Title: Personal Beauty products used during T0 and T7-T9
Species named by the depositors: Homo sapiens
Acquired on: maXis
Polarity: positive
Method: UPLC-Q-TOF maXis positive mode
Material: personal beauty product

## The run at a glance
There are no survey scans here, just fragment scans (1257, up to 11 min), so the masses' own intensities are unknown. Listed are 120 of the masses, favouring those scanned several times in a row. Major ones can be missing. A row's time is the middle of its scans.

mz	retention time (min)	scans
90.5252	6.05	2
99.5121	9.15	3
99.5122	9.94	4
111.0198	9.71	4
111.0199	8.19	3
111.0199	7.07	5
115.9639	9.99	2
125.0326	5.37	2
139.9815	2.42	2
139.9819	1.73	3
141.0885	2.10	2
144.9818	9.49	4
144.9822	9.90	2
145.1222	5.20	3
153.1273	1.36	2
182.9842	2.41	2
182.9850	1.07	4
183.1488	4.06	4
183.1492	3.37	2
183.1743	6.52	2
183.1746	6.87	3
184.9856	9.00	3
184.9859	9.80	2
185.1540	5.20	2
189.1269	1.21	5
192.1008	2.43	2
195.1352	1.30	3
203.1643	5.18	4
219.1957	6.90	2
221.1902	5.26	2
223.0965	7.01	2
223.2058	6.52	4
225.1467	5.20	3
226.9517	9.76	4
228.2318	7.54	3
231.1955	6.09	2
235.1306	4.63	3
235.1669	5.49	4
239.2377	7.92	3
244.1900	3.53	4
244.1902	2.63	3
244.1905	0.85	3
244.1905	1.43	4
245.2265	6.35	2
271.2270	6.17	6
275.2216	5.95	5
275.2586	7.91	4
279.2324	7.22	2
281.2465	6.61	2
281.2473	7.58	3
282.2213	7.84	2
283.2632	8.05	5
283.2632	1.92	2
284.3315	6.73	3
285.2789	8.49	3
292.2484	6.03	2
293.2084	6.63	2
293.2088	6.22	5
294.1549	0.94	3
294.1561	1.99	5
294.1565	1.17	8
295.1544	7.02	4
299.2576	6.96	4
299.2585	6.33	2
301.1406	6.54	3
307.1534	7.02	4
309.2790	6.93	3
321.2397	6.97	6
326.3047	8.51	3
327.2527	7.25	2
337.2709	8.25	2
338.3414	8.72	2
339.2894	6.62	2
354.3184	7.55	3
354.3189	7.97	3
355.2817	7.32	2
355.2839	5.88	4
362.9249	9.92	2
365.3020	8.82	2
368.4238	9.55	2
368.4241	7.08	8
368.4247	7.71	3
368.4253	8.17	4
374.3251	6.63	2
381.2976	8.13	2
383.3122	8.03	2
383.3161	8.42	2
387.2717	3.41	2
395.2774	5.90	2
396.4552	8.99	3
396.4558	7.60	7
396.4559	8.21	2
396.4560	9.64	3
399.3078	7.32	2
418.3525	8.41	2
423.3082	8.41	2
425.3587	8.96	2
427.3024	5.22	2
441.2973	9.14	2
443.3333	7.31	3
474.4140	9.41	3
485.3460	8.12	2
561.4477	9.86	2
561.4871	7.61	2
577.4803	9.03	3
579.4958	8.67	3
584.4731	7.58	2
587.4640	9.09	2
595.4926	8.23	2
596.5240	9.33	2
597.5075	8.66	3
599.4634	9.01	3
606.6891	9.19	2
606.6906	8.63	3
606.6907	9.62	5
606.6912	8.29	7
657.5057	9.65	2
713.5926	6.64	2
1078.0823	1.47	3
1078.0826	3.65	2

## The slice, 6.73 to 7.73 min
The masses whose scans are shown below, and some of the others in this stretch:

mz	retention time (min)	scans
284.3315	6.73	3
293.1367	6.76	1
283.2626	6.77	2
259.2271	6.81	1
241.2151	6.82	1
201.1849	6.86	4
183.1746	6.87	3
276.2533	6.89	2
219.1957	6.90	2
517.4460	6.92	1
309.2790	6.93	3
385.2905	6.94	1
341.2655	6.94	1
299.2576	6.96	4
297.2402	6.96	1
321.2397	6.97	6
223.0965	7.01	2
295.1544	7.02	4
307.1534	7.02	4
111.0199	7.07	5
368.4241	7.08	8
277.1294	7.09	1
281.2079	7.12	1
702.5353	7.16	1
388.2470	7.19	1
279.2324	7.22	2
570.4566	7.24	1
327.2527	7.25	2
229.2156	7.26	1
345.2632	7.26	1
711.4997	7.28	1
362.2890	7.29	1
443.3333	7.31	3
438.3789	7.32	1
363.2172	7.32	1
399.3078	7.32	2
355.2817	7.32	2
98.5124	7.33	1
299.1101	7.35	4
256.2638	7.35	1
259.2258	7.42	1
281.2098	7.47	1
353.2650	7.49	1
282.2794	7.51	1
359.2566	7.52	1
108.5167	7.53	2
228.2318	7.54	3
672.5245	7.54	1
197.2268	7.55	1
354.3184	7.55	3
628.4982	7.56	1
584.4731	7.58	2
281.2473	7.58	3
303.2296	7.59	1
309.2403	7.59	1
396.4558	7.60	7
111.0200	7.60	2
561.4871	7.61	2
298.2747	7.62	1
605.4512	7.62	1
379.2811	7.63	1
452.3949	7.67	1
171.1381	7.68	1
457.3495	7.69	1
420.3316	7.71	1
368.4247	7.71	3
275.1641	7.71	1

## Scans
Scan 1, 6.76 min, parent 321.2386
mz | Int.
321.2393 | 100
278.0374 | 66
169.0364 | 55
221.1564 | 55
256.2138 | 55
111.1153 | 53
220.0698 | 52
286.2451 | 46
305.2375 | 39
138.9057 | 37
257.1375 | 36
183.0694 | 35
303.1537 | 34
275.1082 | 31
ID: Best ion formula, uncertain: C18H34NaO3+. Another ion of the same compound would help confirm this. Some main peaks are unassigned, so the spectrum may be mixed.

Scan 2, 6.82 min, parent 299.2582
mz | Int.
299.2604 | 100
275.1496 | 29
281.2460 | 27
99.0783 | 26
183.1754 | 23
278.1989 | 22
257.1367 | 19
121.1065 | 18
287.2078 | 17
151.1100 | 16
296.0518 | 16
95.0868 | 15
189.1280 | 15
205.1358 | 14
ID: Best ion formula, uncertain: C18H35O3+. Some main peaks are unassigned, so the spectrum may be mixed.

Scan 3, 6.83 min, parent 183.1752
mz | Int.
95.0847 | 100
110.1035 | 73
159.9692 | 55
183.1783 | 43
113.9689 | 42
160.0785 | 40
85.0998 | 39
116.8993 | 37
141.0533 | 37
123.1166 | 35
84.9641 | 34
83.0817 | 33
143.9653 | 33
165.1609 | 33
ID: Best ion formula, uncertain: C12H23O+. Possibly formed in the source. Some main peaks are unassigned, so the spectrum may be mixed.

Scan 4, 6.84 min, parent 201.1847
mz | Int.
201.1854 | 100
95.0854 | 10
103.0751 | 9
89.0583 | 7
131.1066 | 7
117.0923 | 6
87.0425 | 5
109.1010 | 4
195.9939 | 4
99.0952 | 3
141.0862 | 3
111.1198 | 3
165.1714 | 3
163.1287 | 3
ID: The ion is C12H25O2+.

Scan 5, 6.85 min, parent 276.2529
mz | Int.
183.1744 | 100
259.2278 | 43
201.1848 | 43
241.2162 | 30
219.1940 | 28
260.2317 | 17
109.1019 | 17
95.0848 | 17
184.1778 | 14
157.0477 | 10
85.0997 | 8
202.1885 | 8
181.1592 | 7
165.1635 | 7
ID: Best ion formula, uncertain: C15H34NO3+. Confidence 0.81.
Chance of each structure for C15H30O3 [M+NH4]+: 2-hydroxypropyl dodecanoate, CCCCCCCCCCCC(=O)OCC(C)O, p=0.20 | other, p=0.80
Fragment ions: m/z 85.0997 C6H13+ | m/z 95.0848 C7H11+ | m/z 109.1019 C8H13+ | m/z 165.1635 C12H21+ | m/z 181.1592 C12H21O+ | m/z 183.1744 C12H23O+ | m/z 201.1848 C12H25O2+ | m/z 219.1940 C12H27O3+ | m/z 241.2162 C15H29O2+ | m/z 259.2278 C15H31O3+

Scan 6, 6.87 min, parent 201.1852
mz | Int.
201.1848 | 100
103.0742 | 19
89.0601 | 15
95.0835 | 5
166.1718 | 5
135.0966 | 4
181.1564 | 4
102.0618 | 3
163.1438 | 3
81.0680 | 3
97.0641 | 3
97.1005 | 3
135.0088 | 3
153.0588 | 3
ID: The ion is C12H25O2+.

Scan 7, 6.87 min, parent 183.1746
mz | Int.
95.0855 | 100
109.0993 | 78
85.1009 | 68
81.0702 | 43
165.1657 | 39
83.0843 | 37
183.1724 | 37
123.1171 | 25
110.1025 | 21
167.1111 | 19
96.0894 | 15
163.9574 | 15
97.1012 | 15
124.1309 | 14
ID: The ion is C12H23O+. A better scan would help confirm this.

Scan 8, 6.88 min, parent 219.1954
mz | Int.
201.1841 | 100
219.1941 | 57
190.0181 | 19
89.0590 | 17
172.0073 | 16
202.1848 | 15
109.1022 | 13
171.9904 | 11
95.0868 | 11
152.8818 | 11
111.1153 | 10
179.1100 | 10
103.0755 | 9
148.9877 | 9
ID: Best ion formula, uncertain: C12H27O3+. Confidence 0.85.
Fragment ions: m/z 95.0868 C7H11+ | m/z 103.0755 C5H11O2+ | m/z 109.1022 C8H13+ | m/z 201.1841 C12H25O2+ | m/z 219.1941 C12H27O3+ precursor

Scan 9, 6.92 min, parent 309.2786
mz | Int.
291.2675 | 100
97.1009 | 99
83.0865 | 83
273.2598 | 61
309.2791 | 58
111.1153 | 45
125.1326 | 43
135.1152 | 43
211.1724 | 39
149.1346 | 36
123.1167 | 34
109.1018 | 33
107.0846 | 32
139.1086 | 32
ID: The ion is C20H37O2+. Confidence 1.00.
Fragment ions: m/z 83.0865 C6H11+ | m/z 97.1009 C7H13+ | m/z 107.0846 C8H11+ | m/z 109.1018 C8H13+ | m/z 111.1153 C8H15+ | m/z 123.1167 C9H15+ | m/z 125.1326 C9H17+ | m/z 135.1152 C10H15+ | m/z 273.2598 C20H33+ | m/z 291.2675 C20H35O+ | m/z 309.2791 C20H37O2+ precursor

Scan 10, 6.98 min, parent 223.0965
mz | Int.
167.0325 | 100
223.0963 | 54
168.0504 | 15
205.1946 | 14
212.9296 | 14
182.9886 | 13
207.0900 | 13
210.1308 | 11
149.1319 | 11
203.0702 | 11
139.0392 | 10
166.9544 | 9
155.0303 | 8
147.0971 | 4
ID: Best ion formula, uncertain: C12H15O4+.

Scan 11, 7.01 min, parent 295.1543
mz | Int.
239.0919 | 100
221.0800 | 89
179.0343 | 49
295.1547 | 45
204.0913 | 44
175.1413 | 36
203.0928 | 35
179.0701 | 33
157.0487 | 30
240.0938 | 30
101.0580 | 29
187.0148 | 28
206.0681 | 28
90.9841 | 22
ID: Losses from the precursor: C4H8 to 239.0919, C3H9NO2 to 204.0913.

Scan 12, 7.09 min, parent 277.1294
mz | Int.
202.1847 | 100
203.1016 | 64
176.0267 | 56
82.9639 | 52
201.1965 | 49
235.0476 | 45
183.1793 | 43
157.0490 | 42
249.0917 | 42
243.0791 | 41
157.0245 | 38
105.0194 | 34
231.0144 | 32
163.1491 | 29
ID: Best ion formula, uncertain: C12H21O7+. Some main peaks are unassigned, so the spectrum may be mixed.

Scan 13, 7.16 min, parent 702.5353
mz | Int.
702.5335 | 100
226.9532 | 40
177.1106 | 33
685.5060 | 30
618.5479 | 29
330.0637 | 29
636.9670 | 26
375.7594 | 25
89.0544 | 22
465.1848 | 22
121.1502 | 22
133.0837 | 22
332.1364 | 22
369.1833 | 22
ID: Best ion formula, uncertain: C35H76NO12+. The call may need more than this one scan.

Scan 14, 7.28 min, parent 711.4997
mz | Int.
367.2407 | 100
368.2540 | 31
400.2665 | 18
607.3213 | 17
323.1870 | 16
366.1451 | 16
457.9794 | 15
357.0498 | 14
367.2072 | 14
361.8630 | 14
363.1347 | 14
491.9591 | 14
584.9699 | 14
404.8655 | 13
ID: Best ion formula, uncertain: C38H72NaO10+. Another ion of the same compound would help confirm this.

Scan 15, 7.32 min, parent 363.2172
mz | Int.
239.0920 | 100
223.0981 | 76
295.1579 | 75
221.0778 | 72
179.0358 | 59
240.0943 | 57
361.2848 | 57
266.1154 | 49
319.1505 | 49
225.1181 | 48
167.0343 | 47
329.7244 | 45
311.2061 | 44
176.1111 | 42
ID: Best ion formula, uncertain: C21H31O5+. Some main peaks are unassigned, so the spectrum may be mixed.

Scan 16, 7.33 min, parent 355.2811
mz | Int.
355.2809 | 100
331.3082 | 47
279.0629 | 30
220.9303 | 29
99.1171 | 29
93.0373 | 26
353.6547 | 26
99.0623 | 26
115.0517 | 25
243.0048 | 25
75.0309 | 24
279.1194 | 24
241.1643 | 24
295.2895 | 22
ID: Best ion formula, uncertain: C21H39O4+. A better scan would help confirm this. Some main peaks are unassigned, so the spectrum may be mixed.

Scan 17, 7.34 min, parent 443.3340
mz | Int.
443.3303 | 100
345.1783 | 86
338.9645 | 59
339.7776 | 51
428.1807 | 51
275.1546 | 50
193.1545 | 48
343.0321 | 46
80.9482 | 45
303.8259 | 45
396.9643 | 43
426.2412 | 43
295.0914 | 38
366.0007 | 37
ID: Best ion formula, uncertain: C23H48NaO6+. Another ion of the same compound would help confirm this. Some main peaks are unassigned, so the spectrum may be mixed.

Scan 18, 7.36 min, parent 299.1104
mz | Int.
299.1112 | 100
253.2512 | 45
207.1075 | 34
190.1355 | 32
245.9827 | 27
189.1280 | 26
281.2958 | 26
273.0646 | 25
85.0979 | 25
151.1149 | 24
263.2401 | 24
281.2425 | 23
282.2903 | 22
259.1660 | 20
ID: Best ion formula, uncertain: C12H20NaO7+. The call may need more than this one scan. Some main peaks are unassigned, so the spectrum may be mixed.

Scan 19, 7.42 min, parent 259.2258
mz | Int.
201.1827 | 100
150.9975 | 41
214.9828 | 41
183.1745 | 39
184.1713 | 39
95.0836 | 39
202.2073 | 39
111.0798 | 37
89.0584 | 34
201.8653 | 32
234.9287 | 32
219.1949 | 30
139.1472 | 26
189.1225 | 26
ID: Fragments with one fitting formula: 139.1472 C10H19+, 89.0584 C4H9O2+. Often a marker: 89.0584 (polyethylene glycol unit); isomers are possible.

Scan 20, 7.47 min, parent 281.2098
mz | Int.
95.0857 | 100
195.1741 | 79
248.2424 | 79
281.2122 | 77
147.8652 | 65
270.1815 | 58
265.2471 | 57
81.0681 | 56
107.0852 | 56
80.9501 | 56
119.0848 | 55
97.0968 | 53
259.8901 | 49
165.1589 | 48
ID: Fragments with one fitting formula: 95.0857 C7H11+.

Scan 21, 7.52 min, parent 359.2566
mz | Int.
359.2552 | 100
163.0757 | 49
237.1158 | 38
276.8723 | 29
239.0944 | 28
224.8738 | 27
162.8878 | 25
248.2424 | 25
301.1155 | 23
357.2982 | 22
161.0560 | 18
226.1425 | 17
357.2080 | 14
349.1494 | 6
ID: Best ion formula, uncertain: C21H36NaO3+. Another ion of the same compound would help confirm this.

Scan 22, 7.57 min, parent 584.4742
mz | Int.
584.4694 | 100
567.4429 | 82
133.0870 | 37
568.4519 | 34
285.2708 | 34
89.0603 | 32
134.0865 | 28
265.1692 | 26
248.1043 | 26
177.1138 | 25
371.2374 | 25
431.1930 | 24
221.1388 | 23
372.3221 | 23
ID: Best ion formula, uncertain: C30H66NO9+.

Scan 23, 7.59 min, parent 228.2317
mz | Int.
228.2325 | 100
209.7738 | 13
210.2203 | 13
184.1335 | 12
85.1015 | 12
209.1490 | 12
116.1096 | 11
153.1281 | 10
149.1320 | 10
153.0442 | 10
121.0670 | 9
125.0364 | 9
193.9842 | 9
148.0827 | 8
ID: Best ion formula, uncertain: C14H30NO+. A better scan would help confirm this.

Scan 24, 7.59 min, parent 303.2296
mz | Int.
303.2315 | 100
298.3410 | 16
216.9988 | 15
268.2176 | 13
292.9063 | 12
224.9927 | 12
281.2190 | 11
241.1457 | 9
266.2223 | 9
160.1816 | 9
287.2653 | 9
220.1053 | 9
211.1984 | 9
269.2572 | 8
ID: The ion is C18H32NaO2+. Another ion of the same compound would help confirm this.

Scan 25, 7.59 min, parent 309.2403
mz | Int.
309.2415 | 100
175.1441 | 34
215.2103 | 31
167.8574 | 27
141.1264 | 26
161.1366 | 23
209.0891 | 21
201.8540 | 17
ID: The ion is C17H34NaO3+. Another ion of the same compound would help confirm this.

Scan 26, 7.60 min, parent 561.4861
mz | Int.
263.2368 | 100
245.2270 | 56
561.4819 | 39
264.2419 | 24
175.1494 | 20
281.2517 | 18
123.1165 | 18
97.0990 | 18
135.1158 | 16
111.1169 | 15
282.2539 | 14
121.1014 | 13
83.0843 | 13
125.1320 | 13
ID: Best ion formula, uncertain: C36H65O4+. Confidence 0.81.
Fragment ions: m/z 83.0843 C6H11+ | m/z 111.1169 C8H15+ | m/z 121.1014 C9H13+ | m/z 123.1165 C9H15+ | m/z 125.1320 C9H17+ | m/z 135.1158 C10H15+ | m/z 175.1494 C13H19+ | m/z 245.2270 C18H29+ | m/z 263.2368 C18H31O+ | m/z 561.4819 C36H65O4+ precursor

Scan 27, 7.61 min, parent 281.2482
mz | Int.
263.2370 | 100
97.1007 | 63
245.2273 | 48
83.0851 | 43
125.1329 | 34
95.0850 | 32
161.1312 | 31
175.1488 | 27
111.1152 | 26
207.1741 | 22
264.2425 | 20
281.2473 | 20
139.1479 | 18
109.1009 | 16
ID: Tentatively the lipid FA 18:2 (C18H32O2, [M+H]+). Confidence 0.53.
Fragment ions: m/z 83.0851 C6H11+ | m/z 95.0850 C7H11+ | m/z 97.1007 C7H13+ | m/z 109.1009 C8H13+ | m/z 125.1329 C9H17+ | m/z 139.1479 C10H19+ | m/z 207.1741 C14H23O+ | m/z 245.2273 C18H29+ | m/z 263.2370 C18H31O+ | m/z 281.2473 C18H33O2+ precursor

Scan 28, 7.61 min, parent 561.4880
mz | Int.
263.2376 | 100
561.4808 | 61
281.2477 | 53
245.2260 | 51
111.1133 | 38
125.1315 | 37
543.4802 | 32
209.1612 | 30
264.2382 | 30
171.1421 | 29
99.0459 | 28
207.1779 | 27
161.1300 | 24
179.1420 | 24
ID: Comes out with scan 27, and together they fit one molecule, C18H32O2, as [M+H]+ there and [2M+H]+ here. Without that clue: Possibly a dimer of the ion at 281.2477. Fragments with one fitting formula: 125.1315 C9H17+.

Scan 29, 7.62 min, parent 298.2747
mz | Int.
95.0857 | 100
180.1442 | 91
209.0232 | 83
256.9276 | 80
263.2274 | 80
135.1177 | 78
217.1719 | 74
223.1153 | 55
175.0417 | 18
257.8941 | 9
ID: The ion is C18H36NO2+. Some main peaks are unassigned, so the spectrum may be mixed.

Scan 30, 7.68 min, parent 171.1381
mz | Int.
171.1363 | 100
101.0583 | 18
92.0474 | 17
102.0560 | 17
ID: C10H19O2+; most likely C10H18O2 as [M+H]+. No structure assigned.

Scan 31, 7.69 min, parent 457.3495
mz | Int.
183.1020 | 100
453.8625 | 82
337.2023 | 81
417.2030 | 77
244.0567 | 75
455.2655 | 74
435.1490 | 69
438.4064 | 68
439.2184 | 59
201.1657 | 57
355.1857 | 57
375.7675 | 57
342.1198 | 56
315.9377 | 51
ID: Best ion formula, uncertain: C24H50NaO6+. Another ion of the same compound would help confirm this. Some main peaks are unassigned, so the spectrum may be mixed.

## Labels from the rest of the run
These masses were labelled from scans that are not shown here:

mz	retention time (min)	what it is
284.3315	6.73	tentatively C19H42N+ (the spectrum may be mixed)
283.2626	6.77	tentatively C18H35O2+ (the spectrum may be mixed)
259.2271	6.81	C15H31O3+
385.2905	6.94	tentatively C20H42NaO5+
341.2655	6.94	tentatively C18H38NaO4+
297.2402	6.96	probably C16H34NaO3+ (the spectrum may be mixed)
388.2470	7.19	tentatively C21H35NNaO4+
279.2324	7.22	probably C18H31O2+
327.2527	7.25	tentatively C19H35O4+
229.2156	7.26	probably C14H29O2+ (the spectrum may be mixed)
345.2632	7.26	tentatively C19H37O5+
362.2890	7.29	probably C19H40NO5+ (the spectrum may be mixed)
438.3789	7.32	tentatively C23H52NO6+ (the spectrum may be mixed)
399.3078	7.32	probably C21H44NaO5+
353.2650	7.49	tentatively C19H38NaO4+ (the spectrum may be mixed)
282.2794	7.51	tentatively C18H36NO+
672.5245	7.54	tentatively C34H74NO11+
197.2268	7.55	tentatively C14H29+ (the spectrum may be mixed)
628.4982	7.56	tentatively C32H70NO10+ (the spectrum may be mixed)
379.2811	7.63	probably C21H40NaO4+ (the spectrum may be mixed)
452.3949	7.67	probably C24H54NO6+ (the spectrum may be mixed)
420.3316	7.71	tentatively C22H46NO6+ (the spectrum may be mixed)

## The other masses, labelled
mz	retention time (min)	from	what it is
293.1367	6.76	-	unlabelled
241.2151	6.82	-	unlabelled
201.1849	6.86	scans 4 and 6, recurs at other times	probably C12H25O2+ (perhaps background, or a peak's tail)
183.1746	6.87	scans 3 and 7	tentatively C12H23O+ (the spectrum may be mixed)
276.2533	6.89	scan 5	tentatively C15H34NO3+
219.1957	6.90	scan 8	tentatively C12H27O3+
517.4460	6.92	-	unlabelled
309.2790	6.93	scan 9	C20H37O2+
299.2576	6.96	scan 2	tentatively C18H35O3+ (the spectrum may be mixed)
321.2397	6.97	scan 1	tentatively C18H34NaO3+ (the spectrum may be mixed)
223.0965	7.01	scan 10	tentatively C12H15O4+
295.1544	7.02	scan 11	unlabelled
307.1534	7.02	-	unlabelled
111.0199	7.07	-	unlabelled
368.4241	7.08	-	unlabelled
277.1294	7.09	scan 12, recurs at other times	tentatively C12H21O7+ (the spectrum may be mixed) (perhaps background, or a peak's tail)
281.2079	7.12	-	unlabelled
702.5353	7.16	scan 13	tentatively C35H76NO12+
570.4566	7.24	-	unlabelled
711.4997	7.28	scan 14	tentatively C38H72NaO10+
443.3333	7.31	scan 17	tentatively C23H48NaO6+ (the spectrum may be mixed)
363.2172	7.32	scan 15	tentatively C21H31O5+ (the spectrum may be mixed)
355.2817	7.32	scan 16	tentatively C21H39O4+ (the spectrum may be mixed)
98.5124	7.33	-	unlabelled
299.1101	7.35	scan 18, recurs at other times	tentatively C12H20NaO7+ (the spectrum may be mixed) (perhaps background, or a peak's tail)
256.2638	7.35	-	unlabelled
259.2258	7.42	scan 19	unlabelled
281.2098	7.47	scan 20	unlabelled
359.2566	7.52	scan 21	tentatively C21H36NaO3+
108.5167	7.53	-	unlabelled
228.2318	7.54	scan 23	tentatively C14H30NO+
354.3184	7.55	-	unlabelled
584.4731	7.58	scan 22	tentatively C30H66NO9+
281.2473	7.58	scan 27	tentatively FA 18:2, C18H32O2 [M+H]+
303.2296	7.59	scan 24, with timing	probably [M+Na]+ of the molecule that gives 281.2473 (tentatively FA 18:2)
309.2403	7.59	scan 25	probably C17H34NaO3+
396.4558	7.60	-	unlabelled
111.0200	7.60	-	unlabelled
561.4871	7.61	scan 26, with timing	probably [2M+H]+ of the molecule that gives 281.2473 (tentatively FA 18:2)
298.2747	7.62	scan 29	probably C18H36NO2+ (the spectrum may be mixed)
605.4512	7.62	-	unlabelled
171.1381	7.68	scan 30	probably C10H18O2 [M+H]+
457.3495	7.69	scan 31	tentatively C24H50NaO6+ (the spectrum may be mixed)
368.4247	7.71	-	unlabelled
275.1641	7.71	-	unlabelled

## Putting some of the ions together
- At 7.58 min, 3 masses probably come from one molecule, tentatively FA 18:2 (C18H32O2): 281.2473 [M+H]+, 303.2296 [M+Na]+ and 561.4871 [2M+H]+.